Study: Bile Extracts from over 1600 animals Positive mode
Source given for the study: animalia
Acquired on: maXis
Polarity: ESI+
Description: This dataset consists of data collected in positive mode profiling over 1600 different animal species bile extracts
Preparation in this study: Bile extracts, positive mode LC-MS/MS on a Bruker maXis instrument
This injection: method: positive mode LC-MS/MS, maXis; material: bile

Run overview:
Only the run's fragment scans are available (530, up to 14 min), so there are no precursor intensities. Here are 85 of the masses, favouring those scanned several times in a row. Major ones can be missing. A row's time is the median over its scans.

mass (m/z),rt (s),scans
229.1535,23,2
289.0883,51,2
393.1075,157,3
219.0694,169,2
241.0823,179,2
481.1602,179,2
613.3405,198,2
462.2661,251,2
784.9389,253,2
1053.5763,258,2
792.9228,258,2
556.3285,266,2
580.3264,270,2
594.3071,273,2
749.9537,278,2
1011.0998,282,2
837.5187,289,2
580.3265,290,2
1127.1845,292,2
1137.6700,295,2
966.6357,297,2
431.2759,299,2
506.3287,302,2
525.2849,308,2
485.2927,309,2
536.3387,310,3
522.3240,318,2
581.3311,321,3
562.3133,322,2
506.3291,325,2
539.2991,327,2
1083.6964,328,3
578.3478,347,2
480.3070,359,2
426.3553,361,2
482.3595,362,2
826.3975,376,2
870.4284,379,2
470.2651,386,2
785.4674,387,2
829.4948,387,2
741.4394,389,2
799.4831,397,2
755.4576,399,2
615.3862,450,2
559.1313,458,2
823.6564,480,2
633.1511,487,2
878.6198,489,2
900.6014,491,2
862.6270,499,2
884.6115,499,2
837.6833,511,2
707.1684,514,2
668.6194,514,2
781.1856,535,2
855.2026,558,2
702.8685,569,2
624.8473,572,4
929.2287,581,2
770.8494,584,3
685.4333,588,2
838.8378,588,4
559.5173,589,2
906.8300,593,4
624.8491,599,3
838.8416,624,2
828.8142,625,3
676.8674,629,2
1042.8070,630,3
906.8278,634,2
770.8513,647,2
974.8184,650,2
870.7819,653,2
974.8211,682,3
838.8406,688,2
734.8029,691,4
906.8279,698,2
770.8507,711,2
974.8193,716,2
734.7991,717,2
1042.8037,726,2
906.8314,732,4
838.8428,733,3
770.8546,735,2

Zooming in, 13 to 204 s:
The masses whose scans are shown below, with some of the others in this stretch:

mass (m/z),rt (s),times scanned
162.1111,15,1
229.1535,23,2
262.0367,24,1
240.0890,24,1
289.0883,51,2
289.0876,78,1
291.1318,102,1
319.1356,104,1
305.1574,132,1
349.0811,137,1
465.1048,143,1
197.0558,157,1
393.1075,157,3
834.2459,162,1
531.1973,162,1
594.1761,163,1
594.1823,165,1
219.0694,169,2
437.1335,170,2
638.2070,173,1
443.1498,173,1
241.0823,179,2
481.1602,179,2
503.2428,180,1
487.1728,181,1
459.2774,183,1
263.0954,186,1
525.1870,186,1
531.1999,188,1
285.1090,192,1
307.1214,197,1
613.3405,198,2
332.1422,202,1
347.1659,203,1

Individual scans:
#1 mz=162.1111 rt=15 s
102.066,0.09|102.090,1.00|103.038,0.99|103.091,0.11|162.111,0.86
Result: Ion formula C7H16NO3+; adduct and structure open. Confidence 1.00. Class: Organonitrogen compounds.
Peak assignments:
162.111 C7H16NO3+ (precursor)
103.038 C4H7O3+ (loss of C3H9N)
102.090 C5H12NO+ (loss of C2H4O2)

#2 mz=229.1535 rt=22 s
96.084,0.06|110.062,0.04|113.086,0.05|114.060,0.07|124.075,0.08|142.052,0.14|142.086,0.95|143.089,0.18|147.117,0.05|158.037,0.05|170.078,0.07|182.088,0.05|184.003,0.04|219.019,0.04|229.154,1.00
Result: [M+H]+ of C11H20N2O3; best candidate, uncertain: Tmap, CC(C(=O)N1CCCC1C(=O)[O-])[N+](C)(C)C. A better scan would help confirm this. Confidence 0.67.
Candidates for C11H20N2O3 [M+H]+, with the chance of each:
Tmap, CC(C(=O)N1CCCC1C(=O)[O-])[N+](C)(C)C, p=0.67
none of these, p=0.33
Peak assignments:
229.154 C11H21N2O3+ (precursor)
142.086 C7H12NO2+ (loss of C4H9NO)
124.075 C7H10NO+

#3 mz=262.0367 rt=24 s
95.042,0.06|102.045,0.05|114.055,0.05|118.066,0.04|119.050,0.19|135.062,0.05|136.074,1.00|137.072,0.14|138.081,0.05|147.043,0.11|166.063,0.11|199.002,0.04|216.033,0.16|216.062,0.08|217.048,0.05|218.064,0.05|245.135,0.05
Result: Ion C9H12NO6S+, likely [M+H]+ of C9H11NO6S; structure open.

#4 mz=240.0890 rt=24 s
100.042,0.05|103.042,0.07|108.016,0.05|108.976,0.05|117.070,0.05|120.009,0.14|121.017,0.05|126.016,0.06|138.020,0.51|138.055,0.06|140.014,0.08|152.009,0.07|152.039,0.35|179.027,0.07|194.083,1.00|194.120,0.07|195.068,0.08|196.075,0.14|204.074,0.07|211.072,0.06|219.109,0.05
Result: Ion C8H18NO5S+, likely [M+H]+ of C8H17NO5S; structure open. Confidence 0.90.
Candidates for C8H17NO5S [M+H]+, with the chance of each:
CC(C)CC(NCCS(=O)(=O)O)C(=O)O, p=0.22
none of these, p=0.78
Peak assignments:
195.068 C7H15O4S+ (loss of CH3NO)
194.083 C7H16NO3S+ (loss of CH2O2)
152.039 C4H10NO3S+ (loss of C4H8O2)
138.055 C7H8NO2+

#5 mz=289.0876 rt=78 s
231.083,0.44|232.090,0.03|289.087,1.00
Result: Best ion formula, uncertain: C10H18NaO8+. Confidence 0.81.
Peak assignments:
289.087 C10H18NaO8+ (precursor)
231.083 C8H16NaO6+ (loss of C2H2O2)

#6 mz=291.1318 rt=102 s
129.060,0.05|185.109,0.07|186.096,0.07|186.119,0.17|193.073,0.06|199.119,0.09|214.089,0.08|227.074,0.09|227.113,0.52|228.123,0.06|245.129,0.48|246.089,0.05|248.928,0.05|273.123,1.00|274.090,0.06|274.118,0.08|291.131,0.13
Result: Ion C15H19N2O4+, likely [M+H]+ of C15H18N2O4; structure open. Confidence 0.91.
Peak assignments:
291.131 C15H19N2O4+ (precursor)
273.123 C15H17N2O3+ (loss of H2O)
245.129 C14H17N2O2+ (loss of CH2O2)

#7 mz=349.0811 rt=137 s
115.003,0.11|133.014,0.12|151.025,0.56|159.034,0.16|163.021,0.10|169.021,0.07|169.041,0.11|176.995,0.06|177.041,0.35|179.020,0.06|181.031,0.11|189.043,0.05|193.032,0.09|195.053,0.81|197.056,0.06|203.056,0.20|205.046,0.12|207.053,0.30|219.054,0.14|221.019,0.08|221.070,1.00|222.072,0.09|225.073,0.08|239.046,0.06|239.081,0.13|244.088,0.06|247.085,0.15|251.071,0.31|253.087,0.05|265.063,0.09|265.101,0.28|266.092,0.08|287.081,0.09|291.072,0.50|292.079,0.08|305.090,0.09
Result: Likely metal adduct ion. Confidence 0.53.

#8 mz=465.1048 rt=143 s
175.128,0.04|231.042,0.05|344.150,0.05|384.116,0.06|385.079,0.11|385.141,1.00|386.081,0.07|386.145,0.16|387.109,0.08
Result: Neutral losses: HPO3 to 385.141. Ranked ion formulas (unconfirmed): C22H22KN2O7+, score 0.10. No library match.

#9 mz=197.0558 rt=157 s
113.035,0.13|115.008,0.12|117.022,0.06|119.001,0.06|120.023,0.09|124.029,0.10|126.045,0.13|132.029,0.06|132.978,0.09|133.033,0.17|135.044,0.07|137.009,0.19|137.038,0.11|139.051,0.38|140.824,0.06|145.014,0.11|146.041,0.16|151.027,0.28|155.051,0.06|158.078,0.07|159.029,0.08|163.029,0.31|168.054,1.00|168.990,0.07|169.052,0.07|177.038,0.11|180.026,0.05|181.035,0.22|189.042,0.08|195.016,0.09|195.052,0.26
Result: Best ion formula, uncertain: C11H10NaO2+. This ion alone may not settle the call. Much of the strong signal is not assigned to this ion.

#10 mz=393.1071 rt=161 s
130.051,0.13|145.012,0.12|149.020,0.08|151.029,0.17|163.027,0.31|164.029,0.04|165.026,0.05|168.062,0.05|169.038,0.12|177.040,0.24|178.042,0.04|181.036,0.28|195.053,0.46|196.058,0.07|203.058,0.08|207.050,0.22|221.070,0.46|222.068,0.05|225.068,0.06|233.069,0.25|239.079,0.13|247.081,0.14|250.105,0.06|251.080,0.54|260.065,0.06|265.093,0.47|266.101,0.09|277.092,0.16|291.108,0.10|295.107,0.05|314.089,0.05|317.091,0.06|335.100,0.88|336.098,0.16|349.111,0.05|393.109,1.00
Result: Likely metal adduct ion. Confidence 0.66.

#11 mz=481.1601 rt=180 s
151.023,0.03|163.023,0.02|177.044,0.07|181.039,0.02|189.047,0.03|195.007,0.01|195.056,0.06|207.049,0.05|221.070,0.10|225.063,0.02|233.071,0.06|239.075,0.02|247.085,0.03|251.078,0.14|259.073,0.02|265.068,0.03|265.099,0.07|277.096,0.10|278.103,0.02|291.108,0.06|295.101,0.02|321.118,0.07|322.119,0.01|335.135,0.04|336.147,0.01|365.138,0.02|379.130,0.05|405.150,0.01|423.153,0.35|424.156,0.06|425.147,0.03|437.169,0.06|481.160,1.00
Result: Likely metal adduct ion. Confidence 0.63.

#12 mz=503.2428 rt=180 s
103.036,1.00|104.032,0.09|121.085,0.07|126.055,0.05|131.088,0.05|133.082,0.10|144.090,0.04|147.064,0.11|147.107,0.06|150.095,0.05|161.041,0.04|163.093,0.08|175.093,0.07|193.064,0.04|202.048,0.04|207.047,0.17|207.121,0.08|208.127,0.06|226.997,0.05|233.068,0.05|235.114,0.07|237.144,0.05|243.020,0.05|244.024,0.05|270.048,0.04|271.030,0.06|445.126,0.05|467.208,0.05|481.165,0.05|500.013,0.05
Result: Ion formula C26H40NaO6S+; adduct and structure open. This ion alone may not settle the call.

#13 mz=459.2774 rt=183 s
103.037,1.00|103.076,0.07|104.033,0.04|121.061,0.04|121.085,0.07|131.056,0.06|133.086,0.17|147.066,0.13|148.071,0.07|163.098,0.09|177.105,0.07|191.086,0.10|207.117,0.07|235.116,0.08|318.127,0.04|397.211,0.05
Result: Ion formula C20H43O11+; adduct and structure open. A better scan would help confirm this. Much of the strong signal is not assigned to this ion.

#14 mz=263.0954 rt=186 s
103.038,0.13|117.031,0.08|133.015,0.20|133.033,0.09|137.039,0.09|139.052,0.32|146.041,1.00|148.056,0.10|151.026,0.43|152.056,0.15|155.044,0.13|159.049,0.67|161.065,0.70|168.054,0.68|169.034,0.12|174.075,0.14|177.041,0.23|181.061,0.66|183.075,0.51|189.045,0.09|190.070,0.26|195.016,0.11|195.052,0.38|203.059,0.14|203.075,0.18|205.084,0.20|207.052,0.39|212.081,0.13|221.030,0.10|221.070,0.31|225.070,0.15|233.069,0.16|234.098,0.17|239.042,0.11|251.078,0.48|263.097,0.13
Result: Neutral losses: C2H4O2 to 203.075. Small ions: 103.038 C4H7O3+. No formula scored well. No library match.

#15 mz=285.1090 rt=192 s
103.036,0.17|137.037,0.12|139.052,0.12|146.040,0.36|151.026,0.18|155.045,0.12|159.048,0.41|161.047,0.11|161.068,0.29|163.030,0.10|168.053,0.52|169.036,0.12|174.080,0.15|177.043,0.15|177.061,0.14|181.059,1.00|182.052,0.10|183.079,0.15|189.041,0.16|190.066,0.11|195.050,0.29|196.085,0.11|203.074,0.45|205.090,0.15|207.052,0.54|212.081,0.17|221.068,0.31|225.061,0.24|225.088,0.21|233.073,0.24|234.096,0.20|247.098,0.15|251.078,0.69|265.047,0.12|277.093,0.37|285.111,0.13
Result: Ion formula C15H18NaO4+; adduct and structure open. This ion alone may not settle the call. Much of the strong signal is not assigned to this ion.

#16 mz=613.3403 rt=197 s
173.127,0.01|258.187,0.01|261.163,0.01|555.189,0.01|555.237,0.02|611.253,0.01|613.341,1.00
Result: Best ion formula, uncertain: C26H54NaO14+. This ion alone may not settle the call.

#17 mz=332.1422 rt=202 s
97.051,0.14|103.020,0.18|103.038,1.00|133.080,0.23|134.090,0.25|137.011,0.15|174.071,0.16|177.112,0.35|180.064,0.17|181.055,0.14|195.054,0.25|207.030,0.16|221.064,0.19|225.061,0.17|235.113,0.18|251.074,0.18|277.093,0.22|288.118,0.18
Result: Ion C17H19FN3O3+, likely [M+H]+ of C17H18FN3O3; structure open. A better scan would help confirm this. Confidence 0.86.
Peak assignments:
235.113 C14H16FO2+ (loss of C3H3N3O)
195.054 C12H7N2O+
180.064 C9H10NO3+
174.071 C11H9FN+
103.038 C4H7O3+
103.020 C4H4FO2+

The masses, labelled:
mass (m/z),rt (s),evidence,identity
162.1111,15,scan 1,C7H16NO3+
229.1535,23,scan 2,"tentatively Tmap, C11H20N2O3 [M+H]+"
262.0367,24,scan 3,probably C9H11NO6S [M+H]+
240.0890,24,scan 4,probably C8H17NO5S [M+H]+
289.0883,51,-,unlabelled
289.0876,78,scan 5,tentatively C10H18NaO8+
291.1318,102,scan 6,probably C15H18N2O4 [M+H]+
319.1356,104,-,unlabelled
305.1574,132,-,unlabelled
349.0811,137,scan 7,"probably a metal adduct ion, in a PEG-type series, so probably a contaminant"
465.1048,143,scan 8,unlabelled
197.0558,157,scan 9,"tentatively C11H10NaO2+ (the spectrum may be mixed), in a PEG-type series, so probably a contaminant"
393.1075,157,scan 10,"probably a metal adduct ion, in a PEG-type series, so probably a contaminant"
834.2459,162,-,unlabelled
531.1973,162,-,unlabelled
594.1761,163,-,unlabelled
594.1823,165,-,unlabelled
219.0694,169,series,"likely an ethoxylated polymer, one of a series with steps of C2H4O"
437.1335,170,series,"likely an ethoxylated polymer, one of a series with steps of C2H4O"
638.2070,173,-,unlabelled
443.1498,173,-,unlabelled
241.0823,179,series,"likely an ethoxylated polymer, one of a series with steps of C2H4O"
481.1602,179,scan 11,"probably a metal adduct ion, in a PEG-type series, so probably a contaminant"
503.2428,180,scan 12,probably C26H40NaO6S+
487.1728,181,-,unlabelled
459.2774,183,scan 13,probably C20H43O11+ (the spectrum may be mixed)
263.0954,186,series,"likely an ethoxylated polymer, one of a series with steps of C2H4O"
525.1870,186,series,"likely an ethoxylated polymer, one of a series with steps of C2H4O"
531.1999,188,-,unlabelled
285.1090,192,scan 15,"probably C15H18NaO4+ (the spectrum may be mixed), in a PEG-type series, so probably a contaminant"
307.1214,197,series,"likely an ethoxylated polymer, one of a series with steps of C2H4O"
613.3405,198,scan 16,tentatively C26H54NaO14+
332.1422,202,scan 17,probably C17H18FN3O3 [M+H]+
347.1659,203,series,"likely an ethoxylated polymer, one of a series with steps of C2H4O"